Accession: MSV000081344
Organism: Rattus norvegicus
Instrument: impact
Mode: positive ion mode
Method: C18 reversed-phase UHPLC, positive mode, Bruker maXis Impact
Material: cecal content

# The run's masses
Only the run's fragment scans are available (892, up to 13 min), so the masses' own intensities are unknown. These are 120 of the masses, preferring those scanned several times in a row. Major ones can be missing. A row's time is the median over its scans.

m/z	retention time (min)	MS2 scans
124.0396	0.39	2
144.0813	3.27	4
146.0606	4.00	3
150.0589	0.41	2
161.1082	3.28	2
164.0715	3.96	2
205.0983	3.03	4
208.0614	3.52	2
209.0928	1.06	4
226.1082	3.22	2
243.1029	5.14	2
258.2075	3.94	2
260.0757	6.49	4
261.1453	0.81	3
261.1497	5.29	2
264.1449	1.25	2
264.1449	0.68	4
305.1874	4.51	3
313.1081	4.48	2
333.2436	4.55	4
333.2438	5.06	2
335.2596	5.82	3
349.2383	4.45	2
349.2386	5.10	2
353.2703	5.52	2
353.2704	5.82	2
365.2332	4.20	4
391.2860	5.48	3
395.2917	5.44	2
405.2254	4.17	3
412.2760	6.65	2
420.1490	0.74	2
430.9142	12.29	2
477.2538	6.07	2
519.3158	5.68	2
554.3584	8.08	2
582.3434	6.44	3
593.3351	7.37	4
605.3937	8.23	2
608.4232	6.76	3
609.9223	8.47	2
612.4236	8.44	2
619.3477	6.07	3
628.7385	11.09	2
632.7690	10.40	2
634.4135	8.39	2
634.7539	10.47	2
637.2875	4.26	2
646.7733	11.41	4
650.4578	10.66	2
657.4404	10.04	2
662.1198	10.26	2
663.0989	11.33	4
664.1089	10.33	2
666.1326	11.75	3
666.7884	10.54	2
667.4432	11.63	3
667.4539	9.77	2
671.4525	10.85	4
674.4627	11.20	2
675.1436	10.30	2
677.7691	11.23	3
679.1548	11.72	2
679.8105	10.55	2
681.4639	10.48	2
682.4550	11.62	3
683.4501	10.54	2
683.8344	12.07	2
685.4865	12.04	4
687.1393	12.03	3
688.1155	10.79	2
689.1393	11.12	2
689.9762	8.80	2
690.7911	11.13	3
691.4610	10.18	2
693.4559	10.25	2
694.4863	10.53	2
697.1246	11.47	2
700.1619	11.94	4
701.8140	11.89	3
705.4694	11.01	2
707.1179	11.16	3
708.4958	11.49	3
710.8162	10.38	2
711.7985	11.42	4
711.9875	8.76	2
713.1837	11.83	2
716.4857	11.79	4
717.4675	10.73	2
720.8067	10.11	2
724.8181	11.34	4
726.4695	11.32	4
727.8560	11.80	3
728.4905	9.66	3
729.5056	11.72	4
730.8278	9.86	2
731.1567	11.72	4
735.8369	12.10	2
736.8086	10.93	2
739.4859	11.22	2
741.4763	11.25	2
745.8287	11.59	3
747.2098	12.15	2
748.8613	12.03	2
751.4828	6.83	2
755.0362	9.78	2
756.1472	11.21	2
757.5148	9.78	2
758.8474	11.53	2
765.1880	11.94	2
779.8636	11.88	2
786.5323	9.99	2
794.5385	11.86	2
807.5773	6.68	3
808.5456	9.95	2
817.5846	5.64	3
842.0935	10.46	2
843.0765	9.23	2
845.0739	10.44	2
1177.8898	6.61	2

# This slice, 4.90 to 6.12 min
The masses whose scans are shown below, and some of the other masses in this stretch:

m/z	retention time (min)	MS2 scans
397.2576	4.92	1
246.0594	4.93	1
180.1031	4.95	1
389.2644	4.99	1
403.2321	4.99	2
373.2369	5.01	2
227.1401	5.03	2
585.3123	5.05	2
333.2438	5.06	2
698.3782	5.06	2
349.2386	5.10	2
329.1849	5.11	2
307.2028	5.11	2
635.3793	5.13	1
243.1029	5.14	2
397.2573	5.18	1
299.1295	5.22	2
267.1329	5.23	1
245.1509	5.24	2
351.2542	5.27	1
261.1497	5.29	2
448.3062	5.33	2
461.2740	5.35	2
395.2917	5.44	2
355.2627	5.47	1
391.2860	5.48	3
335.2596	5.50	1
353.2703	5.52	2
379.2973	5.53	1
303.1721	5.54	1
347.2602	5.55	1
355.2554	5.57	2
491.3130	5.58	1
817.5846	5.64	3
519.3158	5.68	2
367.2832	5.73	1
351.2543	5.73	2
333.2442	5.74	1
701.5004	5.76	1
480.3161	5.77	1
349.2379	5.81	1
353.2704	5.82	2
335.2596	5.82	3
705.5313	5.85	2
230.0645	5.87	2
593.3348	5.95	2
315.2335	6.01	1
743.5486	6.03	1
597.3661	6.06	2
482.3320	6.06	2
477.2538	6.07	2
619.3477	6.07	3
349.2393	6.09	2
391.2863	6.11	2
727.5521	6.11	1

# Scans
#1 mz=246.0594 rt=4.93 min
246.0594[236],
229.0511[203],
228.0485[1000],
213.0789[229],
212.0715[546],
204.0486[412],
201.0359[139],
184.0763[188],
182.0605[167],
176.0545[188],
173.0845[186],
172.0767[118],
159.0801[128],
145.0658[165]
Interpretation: Ion C13H12NO2S+, likely [M+H]+ of C13H11NO2S; structure open. (p = 0.98).
Fragment ions:
  246.0594: precursor
  228.0485: C13H10NOS+
  213.0789: C13H11NO2+•
  212.0715: C13H10NO2+
  204.0486: C11H10NOS+
  184.0763: C12H10NO+
  182.0605: C12H8NO+
  173.0845: C11H11NO+•
  172.0767: C11H10NO+
  159.0801: C11H11O+
  145.0658: C10H9O+

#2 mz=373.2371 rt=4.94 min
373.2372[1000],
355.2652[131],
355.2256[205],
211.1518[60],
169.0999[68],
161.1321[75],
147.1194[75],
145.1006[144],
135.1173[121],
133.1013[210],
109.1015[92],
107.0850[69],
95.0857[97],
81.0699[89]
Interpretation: Tentative composition C21H34NaO4+. (p = 0.84).
Fragment ions:
  373.2372: precursor
  355.2256: C21H32NaO3+
  161.1321: C12H17+
  145.1006: C11H13+
  135.1173: C10H15+
  133.1013: C10H13+
  109.1015: C8H13+
  107.0850: C8H11+
  95.0857: C7H11+
  81.0699: C6H9+
Chance of each structure for C21H34O4 [M+Na]+:
  27% Tetrahydrocorticosterone, CC12CC(O)C3C(CCC4CC(O)CCC43C)C1CCC2C(=O)CO
  73% other

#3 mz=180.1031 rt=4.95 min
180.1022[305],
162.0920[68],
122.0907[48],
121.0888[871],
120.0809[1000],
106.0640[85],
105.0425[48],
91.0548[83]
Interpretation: Ion C10H14NO2+, likely [M+H]+ of C10H13NO2; structure open. (p = 0.80). Likely class: Pyridines and derivatives.
Fragment ions:
  180.1022: precursor
  162.0920: C10H12NO+
  121.0888: C8H11N+•
  120.0809: C8H10N+
  91.0548: C7H7+

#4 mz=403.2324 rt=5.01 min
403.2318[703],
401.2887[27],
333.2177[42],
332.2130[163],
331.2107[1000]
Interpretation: Ion C18H36NaO8+, likely [M+Na]+ of C18H36O8; structure open. This scan alone may not settle the call. (p = 0.90).
Chance of each structure for C18H36O8 [M+Na]+:
  22% CCC(C)COCCOCCOCCOCCOCCOCCC(=O)O
  21% CC(O)COC(C)COC(C)COC(C)COC(C)COCCC(=O)O
  4% CCCCCOCCOCCOCCOCCOCCOCCC(=O)O
  53% other

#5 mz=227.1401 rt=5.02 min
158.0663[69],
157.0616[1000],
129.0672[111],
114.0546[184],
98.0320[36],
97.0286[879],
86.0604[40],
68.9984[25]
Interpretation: [M+H]+ of C11H18N2O3; best candidate, uncertain: pentobarbital, CCCC(C)C1(CC)C(=O)NC(=O)NC1=O. (p = 0.58).
Fragment ions:
  157.0616: C6H9N2O3+
  114.0546: C5H8NO2+
  97.0286: C5H5O2+
  86.0604: C4H8NO+
Chance of each structure for C11H18N2O3 [M+H]+:
  58% pentobarbital, CCCC(C)C1(CC)C(=O)NC(=O)NC1=O
  6% 5-ethyl-5-pentan-3-yl-1,3-diazinane-2,4,6-trione, CCC(CC)C1(CC)C(=O)NC(=O)NC1=O
  6% Amobarbital, CCC1(CCC(C)C)C(=O)N=C(O)NC1=O
  5% 5-ethyl-1-pentan-2-yl-1,3-diazinane-2,4,6-trione, CCCC(C)N1C(=O)NC(=O)C(CC)C1=O
  25% other

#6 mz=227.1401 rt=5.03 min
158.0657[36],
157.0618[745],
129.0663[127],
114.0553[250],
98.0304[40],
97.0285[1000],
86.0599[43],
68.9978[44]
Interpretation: [M+H]+ of C11H18N2O3; best candidate, uncertain: pentobarbital, CCCC(C)C1(CC)C(=O)NC(=O)NC1=O. (p = 0.58). Likely class: Azolidines.
Fragment ions:
  157.0618: C6H9N2O3+
  129.0663: C5H9N2O2+
  114.0553: C5H8NO2+
  97.0285: C5H5O2+
  86.0599: C4H8NO+
  68.9978: C3HO2+
Chance of each structure for C11H18N2O3 [M+H]+:
  58% pentobarbital, CCCC(C)C1(CC)C(=O)NC(=O)NC1=O
  6% 5-ethyl-5-pentan-3-yl-1,3-diazinane-2,4,6-trione, CCC(CC)C1(CC)C(=O)NC(=O)NC1=O
  6% Amobarbital, CCC1(CCC(C)C)C(=O)N=C(O)NC1=O
  5% 5-ethyl-1-pentan-2-yl-1,3-diazinane-2,4,6-trione, CCCC(C)N1C(=O)NC(=O)C(CC)C1=O
  25% other

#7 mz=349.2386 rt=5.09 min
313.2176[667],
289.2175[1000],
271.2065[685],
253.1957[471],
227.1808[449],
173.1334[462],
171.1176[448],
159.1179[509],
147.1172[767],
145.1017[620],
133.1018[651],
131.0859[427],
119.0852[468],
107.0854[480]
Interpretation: [M+H]+ of C21H32O4; best candidate, uncertain: CC(=O)C1(O)CCC2C3CCC4CC(O)CCC4(C)C3C(=O)CC21C. (p = 0.69).
Fragment ions:
  313.2176: C21H29O2+
  289.2175: C19H29O2+
  271.2065: C19H27O+
  253.1957: C19H25+
  227.1808: C17H23+
  173.1334: C13H17+
  171.1176: C13H15+
  159.1179: C12H15+
  147.1172: C11H15+
  145.1017: C11H13+
  133.1018: C10H13+
  131.0859: C10H11+
  119.0852: C9H11+
  107.0854: C8H11+
Chance of each structure for C21H32O4 [M+H]+:
  69% CC(=O)C1(O)CCC2C3CCC4CC(O)CCC4(C)C3C(=O)CC21C
  6% CC(=O)C1(O)CCC2C3CC(=O)C4CC(O)CCC4(C)C3CCC21C
  3% CC12CCC(=O)CC1CCC1C2CCC2(C)C1CCC2(O)CC(=O)O
  22% other

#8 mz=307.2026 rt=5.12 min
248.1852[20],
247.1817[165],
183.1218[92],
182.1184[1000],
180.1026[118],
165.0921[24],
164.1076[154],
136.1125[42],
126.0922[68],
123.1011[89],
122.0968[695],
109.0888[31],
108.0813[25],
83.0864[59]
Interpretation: Tentative composition C17H27N2O3+. (p = 0.51).
Fragment ions:
  247.1817: C15H23N2O+
  182.1184: C10H16NO2+
  180.1026: C10H14NO2+
  164.1076: C10H14NO+
  136.1125: C9H14N+
  126.0922: C7H12NO+
  122.0968: C8H12N+
  83.0864: C6H11+

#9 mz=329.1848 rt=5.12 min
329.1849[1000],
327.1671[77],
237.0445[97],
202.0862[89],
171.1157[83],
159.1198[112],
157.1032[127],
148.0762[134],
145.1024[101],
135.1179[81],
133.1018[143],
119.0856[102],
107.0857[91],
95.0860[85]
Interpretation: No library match. Formula: undetermined. Small ions: 135.1179 C10H15+, 133.1018 C10H13+, 119.0856 C9H11+, 107.0857 C8H11+, 95.0860 C7H11+.

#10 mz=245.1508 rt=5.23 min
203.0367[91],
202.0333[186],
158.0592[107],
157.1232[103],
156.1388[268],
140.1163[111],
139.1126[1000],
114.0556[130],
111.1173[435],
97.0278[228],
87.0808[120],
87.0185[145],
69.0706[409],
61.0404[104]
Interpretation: Ion C11H21N2O4+, likely [M+H]+ of C11H20N2O4; structure open. (p = 0.98).
Fragment ions:
  156.1388: C9H18NO+
  139.1126: C9H15O+
  114.0556: C5H8NO2+
  111.1173: C8H15+
  97.0278: C5H5O2+
  87.0808: C5H11O+
  87.0185: C2H3N2O2+
  69.0706: C5H9+
Chance of each structure for C11H20N2O4 [M+H]+:
  46% 2-(carbamoylcarbamoyl)-2-ethyl-3-methylhexanoic acid, CCCC(C)C(CC)(C(=O)O)C(=O)NC(N)=O
  3% CCC(CC)C(CC)(C(=O)O)C(=O)NC(N)=O (in silico)
  51% other

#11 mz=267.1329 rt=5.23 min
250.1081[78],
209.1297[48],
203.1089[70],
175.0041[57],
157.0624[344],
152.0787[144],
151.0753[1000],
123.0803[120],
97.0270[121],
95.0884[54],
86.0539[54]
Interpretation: Comes out with scan 10, and together they fit one molecule, C11H20N2O4, as [M+H]+ there and [M+Na]+ here. That would make the ion C11H20N2NaO4+.
Fragment ions:
  209.1297: C11H17N2O2+
  151.0753: C9H11O2+
  123.0803: C8H11O+
  97.0270: C3H6NaO2+

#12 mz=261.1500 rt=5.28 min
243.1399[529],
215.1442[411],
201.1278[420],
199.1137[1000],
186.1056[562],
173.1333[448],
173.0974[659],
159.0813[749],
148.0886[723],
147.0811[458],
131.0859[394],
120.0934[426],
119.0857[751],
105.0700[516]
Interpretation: Composition C16H21O3+; not identified further. (p = 1.00).
Fragment ions:
  215.1442: C15H19O+
  201.1278: C14H17O+
  173.1333: C13H17+
  159.0813: C11H11O+
  148.0886: C10H12O+•
  147.0811: C10H11O+
  131.0859: C10H11+
  120.0934: C9H12+•
  119.0857: C9H11+
  105.0700: C8H9+

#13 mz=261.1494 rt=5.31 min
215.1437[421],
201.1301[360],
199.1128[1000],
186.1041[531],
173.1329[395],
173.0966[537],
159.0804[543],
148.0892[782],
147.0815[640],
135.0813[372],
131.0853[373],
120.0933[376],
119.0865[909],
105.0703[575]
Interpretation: Composition C16H21O3+; not identified further. (p = 1.00).
Fragment ions:
  215.1437: C15H19O+
  199.1128: C14H15O+
  186.1041: C13H14O+•
  173.1329: C13H17+
  173.0966: C12H13O+
  159.0804: C11H11O+
  148.0892: C10H12O+•
  147.0815: C10H11O+
  135.0813: C9H11O+
  131.0853: C10H11+
  120.0933: C9H12+•
  119.0865: C9H11+
  105.0703: C8H9+

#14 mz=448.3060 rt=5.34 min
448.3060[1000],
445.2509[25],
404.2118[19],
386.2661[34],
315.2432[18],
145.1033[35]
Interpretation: Tentative composition C26H42NO5+. This scan alone may not settle the call.

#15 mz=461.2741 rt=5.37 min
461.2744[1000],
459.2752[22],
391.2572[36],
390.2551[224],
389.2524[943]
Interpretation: Ion C21H42NaO9+, likely [M+Na]+ of C21H42O9; structure open. (p = 0.78).
Chance of each structure for C21H42O9 [M+Na]+:
  24% CC(O)COC(C)COC(C)COC(C)COC(C)COC(C)COCCC(=O)O
  11% CC(O)COC(C)COC(C)COC(C)COC(C)COC(C)COC(C)C(=O)O (in silico)
  65% other

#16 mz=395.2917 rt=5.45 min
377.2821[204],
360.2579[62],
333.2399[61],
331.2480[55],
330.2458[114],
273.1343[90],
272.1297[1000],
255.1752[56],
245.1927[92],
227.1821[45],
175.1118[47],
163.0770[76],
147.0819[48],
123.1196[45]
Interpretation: Tentative composition C22H39N2O4+. The call may need more than this one scan. Some main peaks are unassigned, so the spectrum may be mixed.

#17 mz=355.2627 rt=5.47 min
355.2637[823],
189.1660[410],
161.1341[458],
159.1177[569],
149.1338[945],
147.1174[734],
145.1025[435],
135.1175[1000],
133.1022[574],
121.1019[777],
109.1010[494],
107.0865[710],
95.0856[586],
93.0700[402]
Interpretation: Composition C24H35O2+; not identified further. (p = 1.00). Likely class: Steroids and steroid derivatives. Possibly formed in the source.
Fragment ions:
  355.2637: precursor
  159.1177: C12H15+
  147.1174: C11H15+
  135.1175: C10H15+
  133.1022: C10H13+
  121.1019: C9H13+
  109.1010: C8H13+
  107.0865: C8H11+
  95.0856: C7H11+
  93.0700: C7H9+

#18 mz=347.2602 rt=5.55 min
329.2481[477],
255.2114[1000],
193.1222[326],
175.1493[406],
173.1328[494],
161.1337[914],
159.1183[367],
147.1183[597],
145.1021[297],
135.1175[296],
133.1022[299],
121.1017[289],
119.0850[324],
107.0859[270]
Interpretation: Composition C22H35O3+; not identified further. (p = 1.00).
Fragment ions:
  329.2481: C22H33O2+
  255.2114: C19H27+
  193.1222: C12H17O2+
  175.1493: C13H19+
  173.1328: C13H17+
  161.1337: C12H17+
  145.1021: C11H13+
  135.1175: C10H15+
  133.1022: C10H13+
  121.1017: C9H13+
  119.0850: C9H11+
  107.0859: C8H11+
Chance of each structure:
  13% CC1C(=O)OC2CC3C4CCC5CC(O)CCC5(C)C4CCC3(C)C21 as [M+H]+
  6% Dinordeoxycholic acid, CC(C(=O)O)C1CCC2C3CCC4CC(O)CCC4(C)C3CC(O)C12C as [M+H-H2O]+
  4% Bis-nor-chenodeoxycholic-acid, CC(C(=O)O)C1CCC2C3C(O)CC4CC(O)CCC4(C)C3CCC12C as [M+H-H2O]+
  77% other

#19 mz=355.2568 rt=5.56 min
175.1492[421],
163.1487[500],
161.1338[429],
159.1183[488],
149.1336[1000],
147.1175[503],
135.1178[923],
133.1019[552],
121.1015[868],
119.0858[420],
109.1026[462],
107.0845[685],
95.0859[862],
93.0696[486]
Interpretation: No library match. Formula: undetermined. Small ions: 149.1336 C11H17+, 147.1175 C11H15+, 135.1178 C10H15+, 133.1019 C10H13+, 121.1015 C9H13+, 119.0858 C9H11+, 95.0859 C7H11+, 93.0696 C7H9+.

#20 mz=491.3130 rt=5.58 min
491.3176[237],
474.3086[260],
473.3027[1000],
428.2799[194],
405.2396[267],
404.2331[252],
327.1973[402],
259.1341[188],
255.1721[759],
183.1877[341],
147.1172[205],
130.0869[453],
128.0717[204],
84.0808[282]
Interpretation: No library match. Tentative formulas, best first: C27H43N2O6+, score 0.87. If right, neutral C27H42N2O6, [M+H]+. If C27H43N2O6+: fragments: 473.3027 C27H41N2O5+, 428.2799 C26H38NO4+, 405.2396 C22H33N2O5+, 327.1973 C21H27O3+, 259.1341 C16H19O3+, 255.1721 C13H23N2O3+, 147.1172 C11H15+, 130.0869 C6H12NO2+, 128.0717 C6H10NO2+, 84.0808 C5H10N+. Losses from the precursor: H2O to 473.3027.

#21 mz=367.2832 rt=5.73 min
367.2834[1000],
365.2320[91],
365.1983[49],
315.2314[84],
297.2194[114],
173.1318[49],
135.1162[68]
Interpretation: Tentative composition C20H40NaO4+. (p = 0.68).
Fragment ions:
  367.2834: precursor
  135.1162: C10H15+

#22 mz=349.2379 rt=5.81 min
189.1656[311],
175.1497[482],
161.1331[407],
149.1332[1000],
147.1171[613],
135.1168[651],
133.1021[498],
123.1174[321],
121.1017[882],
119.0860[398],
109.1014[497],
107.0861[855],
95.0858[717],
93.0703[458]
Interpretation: The ion is best explained as C21H33O4+.
Fragment ions:
  161.1331: C12H17+
  149.1332: C11H17+
  147.1171: C11H15+
  135.1168: C10H15+
  133.1021: C10H13+
  123.1174: C9H15+
  121.1017: C9H13+
  119.0860: C9H11+
  109.1014: C8H13+
  107.0861: C8H11+
  95.0858: C7H11+
  93.0703: C7H9+

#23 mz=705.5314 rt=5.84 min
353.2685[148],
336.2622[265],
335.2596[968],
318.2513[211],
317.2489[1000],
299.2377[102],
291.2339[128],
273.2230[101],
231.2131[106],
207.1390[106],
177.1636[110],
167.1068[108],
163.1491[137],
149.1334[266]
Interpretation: Composition C42H73O8+; not identified further. (p = 0.95).
Fragment ions:
  353.2685: C21H37O4+
  335.2596: C21H35O3+
  317.2489: C21H33O2+
  299.2377: C21H31O+
  291.2339: C19H31O2+
  273.2230: C19H29O+
  207.1390: C13H19O2+
  177.1636: C13H21+
  167.1068: C10H15O2+
  163.1491: C12H19+
  149.1334: C11H17+

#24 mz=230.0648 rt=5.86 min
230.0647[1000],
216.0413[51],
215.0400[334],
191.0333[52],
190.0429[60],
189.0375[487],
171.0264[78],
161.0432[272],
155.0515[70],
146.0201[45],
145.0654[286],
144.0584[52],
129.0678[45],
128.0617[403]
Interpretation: Composition C13H12NOS+; not identified further. (p = 1.00).
Fragment ions:
  230.0647: precursor
  215.0400: C12H9NOS+•
  189.0375: C11H9OS+
  171.0264: C11H7S+
  161.0432: C10H9S+
  145.0654: C10H9O+
  128.0617: C10H8+•

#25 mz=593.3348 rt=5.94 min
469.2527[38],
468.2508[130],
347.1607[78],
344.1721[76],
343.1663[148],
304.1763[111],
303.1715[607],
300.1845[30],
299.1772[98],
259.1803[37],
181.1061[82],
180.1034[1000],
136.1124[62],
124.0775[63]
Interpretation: Ion C33H45N4O6+, likely [M+H]+ of C33H44N4O6; structure open.

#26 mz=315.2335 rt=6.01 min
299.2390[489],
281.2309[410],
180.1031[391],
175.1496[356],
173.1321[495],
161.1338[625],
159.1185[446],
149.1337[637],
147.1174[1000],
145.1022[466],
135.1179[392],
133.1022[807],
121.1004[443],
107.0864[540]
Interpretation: Composition C21H31O2+; not identified further. (p = 0.96).
Fragment ions:
  173.1321: C13H17+
  149.1337: C11H17+
  147.1174: C11H15+
  145.1022: C11H13+
  135.1179: C10H15+
  133.1022: C10H13+
  121.1004: C9H13+
  107.0864: C8H11+

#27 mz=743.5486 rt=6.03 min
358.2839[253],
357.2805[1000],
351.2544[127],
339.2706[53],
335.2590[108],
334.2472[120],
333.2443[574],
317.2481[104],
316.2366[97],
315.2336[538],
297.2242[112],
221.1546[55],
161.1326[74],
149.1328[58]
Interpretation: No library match. Formula: undetermined. Small ions: 161.1326 C12H17+, 149.1328 C11H17+.

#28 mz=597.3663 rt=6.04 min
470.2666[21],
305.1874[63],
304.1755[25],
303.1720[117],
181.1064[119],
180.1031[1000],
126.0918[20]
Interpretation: Likely Stercobilinogen, CCC1C(=O)NC(Cc2[nH]c(Cc3[nH]c(CC4NC(=O)C(C)C4CC)c(C)c3CCC(=O)O)c(CCC(=O)O)c2C)C1C (C33H48N4O6, [M+H]+). (p = 0.71). Likely class: Tetrapyrroles and derivatives.
Fragment ions:
  305.1874: C17H25N2O3+
  303.1720: C17H23N2O3+
  180.1031: C10H14NO2+
Chance of each structure for C33H48N4O6 [M+H]+:
  71% Stercobilinogen, CCC1C(=O)NC(Cc2[nH]c(Cc3[nH]c(CC4NC(=O)C(C)C4CC)c(C)c3CCC(=O)O)c(CCC(=O)O)c2C)C1C
  29% other

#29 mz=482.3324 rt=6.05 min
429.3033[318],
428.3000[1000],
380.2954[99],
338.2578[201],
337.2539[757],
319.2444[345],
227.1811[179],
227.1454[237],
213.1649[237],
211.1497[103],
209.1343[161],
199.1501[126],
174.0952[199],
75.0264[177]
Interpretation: [M+H]+ of C27H47NO4S; best candidate, uncertain: CSCCNC(=O)CCC(C)C1CCC2C3C(O)CC4CC(O)CCC4(C)C3CC(O)C12C. (p = 0.52). Likely class: Steroids and steroid derivatives.
Fragment ions:
  428.3000: C27H42NOS+
  380.2954: C26H38NO+
  337.2539: C24H33O+
  319.2444: C21H35S+
  227.1811: C17H23+
  213.1649: C16H21+
  174.0952: C8H16NOS+
  75.0264: C3H7S+
Chance of each structure for C27H47NO4S [M+H]+:
  52% CSCCNC(=O)CCC(C)C1CCC2C3C(O)CC4CC(O)CCC4(C)C3CC(O)C12C
  9% CSCCNC(=O)CCC(C)C1CCC2C3C(O)C(O)C4CC(O)CCC4(C)C3CCC12C
  39% other

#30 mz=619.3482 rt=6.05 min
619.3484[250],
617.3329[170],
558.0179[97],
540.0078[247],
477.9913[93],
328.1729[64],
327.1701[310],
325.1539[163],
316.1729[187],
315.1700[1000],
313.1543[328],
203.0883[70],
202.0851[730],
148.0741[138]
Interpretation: Comes out with scan 28, and the two masses fit one molecule, C33H48N4O6, as [M+H]+ there and [M+Na]+ here. [M+Na]+ of C33H48N4O6; best candidate, uncertain: Stercobilinogen, CCC1C(=O)NC(Cc2[nH]c(Cc3[nH]c(CC4NC(=O)C(C)C4CC)c(C)c3CCC(=O)O)c(CCC(=O)O)c2C)C1C. (p = 0.67). Likely class: Tetrapyrroles and derivatives.
Fragment ions:
  619.3484: precursor
  148.0741: C7H11NNaO+
Chance of each structure for C33H48N4O6 [M+Na]+:
  67% Stercobilinogen, CCC1C(=O)NC(Cc2[nH]c(Cc3[nH]c(CC4NC(=O)C(C)C4CC)c(C)c3CCC(=O)O)c(CCC(=O)O)c2C)C1C
  33% other

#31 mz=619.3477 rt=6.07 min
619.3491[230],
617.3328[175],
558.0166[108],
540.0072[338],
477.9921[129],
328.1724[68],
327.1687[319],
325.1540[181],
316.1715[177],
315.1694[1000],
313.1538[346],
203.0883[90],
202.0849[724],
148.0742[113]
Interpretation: Elutes with scan 28, and the two masses fit one molecule, C33H48N4O6, as [M+H]+ there and [M+Na]+ here. Likely Stercobilinogen, CCC1C(=O)NC(Cc2[nH]c(Cc3[nH]c(CC4NC(=O)C(C)C4CC)c(C)c3CCC(=O)O)c(CCC(=O)O)c2C)C1C (C33H48N4O6, [M+Na]+). (p = 0.71).
Fragment ions:
  619.3491: precursor
  327.1687: C17H24N2NaO3+
  202.0849: C10H13NNaO2+
  148.0742: C7H11NNaO+
Chance of each structure for C33H48N4O6 [M+Na]+:
  71% Stercobilinogen, CCC1C(=O)NC(Cc2[nH]c(Cc3[nH]c(CC4NC(=O)C(C)C4CC)c(C)c3CCC(=O)O)c(CCC(=O)O)c2C)C1C
  29% other

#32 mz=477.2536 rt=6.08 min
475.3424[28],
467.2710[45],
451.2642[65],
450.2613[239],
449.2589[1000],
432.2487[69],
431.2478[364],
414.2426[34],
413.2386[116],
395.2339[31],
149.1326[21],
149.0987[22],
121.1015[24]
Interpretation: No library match. Formula: undetermined. Losses from the precursor: CO to 449.2589, CH2O2 to 431.2478.

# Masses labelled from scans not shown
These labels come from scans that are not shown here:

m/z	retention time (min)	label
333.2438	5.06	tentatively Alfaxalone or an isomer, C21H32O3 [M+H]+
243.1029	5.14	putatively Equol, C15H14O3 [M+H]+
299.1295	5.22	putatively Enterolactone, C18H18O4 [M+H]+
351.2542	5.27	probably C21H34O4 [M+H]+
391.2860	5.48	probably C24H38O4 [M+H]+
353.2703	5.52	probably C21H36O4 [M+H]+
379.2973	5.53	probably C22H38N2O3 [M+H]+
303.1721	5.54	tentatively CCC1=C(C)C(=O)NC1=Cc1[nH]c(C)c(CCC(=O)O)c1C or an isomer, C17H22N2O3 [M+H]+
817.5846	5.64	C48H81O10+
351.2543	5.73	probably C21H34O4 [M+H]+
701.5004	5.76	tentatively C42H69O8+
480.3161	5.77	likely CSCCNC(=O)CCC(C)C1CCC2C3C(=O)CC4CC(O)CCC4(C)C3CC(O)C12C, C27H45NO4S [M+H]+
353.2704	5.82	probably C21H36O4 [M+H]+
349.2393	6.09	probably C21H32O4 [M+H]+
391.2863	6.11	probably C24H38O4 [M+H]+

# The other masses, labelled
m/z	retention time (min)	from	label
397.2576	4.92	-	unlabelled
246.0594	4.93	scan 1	probably C13H11NO2S [M+H]+
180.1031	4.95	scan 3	probably C10H13NO2 [M+H]+
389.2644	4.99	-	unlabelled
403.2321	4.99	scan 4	probably C18H36O8 [M+Na]+
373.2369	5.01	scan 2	tentatively C21H34NaO4+
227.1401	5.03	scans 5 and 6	tentatively pentobarbital, C11H18N2O3 [M+H]+
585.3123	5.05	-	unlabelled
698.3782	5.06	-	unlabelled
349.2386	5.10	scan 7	tentatively CC(=O)C1(O)CCC2C3CCC4CC(O)CCC4(C)C3C(=O)CC21C, C21H32O4 [M+H]+
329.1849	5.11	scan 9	unlabelled
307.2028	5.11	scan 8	tentatively C17H27N2O3+
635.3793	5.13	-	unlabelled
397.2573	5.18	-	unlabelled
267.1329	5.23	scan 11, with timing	probably [M+Na]+ of the molecule that gives 245.1509 (C11H20N2O4)
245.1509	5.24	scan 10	probably C11H20N2O4 [M+H]+
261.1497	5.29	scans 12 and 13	C16H21O3+
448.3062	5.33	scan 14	tentatively C26H42NO5+
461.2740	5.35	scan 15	probably C21H42O9 [M+Na]+
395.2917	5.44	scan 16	tentatively C22H39N2O4+ (the spectrum may be mixed)
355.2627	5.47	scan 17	C24H35O2+
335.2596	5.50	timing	probably [M+H-H2O]+ of the molecule that gives 353.2703 (C21H36O4)
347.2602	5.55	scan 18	C22H35O3+
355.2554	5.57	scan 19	unlabelled
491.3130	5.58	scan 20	unlabelled
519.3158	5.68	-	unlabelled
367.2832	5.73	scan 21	tentatively C20H40NaO4+
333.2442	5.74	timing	probably [M+H-H2O]+ of the molecule that gives 351.2543 (C21H34O4)
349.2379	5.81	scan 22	C21H33O4+
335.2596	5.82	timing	probably [M+H-H2O]+ of the molecule that gives 353.2704 (C21H36O4)
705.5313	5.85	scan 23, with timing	probably [2M+H]+ of the molecule that gives 353.2704 (C21H36O4)
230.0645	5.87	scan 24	C13H12NOS+
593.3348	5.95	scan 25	probably C33H44N4O6 [M+H]+
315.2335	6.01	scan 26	C21H31O2+
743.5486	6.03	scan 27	unlabelled
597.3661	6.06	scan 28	likely Stercobilinogen, C33H48N4O6 [M+H]+
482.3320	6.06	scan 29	tentatively CSCCNC(=O)CCC(C)C1CCC2C3C(O)CC4CC(O)CCC4(C)C3CC(O)C12C, C27H47NO4S [M+H]+
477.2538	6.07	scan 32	unlabelled
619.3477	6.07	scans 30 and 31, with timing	probably [M+Na]+ of the molecule that gives 597.3661 (likely Stercobilinogen)
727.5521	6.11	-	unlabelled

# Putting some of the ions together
- At 5.24 min, 2 masses probably come from one molecule, C11H20N2O4: 245.1509 [M+H]+ and 267.1329 [M+Na]+.
- At 5.52 min, 2 masses probably come from one molecule, C21H36O4: 353.2703 [M+H]+ and 335.2596 [M+H-H2O]+.
- At 5.73 min, 2 masses probably come from one molecule, C21H34O4: 351.2543 [M+H]+ and 333.2442 [M+H-H2O]+.
- At 5.82 min, 3 masses probably come from one molecule, C21H36O4: 353.2704 [M+H]+, 335.2596 [M+H-H2O]+ and 705.5313 [2M+H]+.
- At 6.06 min, 2 masses probably come from one molecule, likely Stercobilinogen (C33H48N4O6): 597.3661 [M+H]+ and 619.3477 [M+Na]+.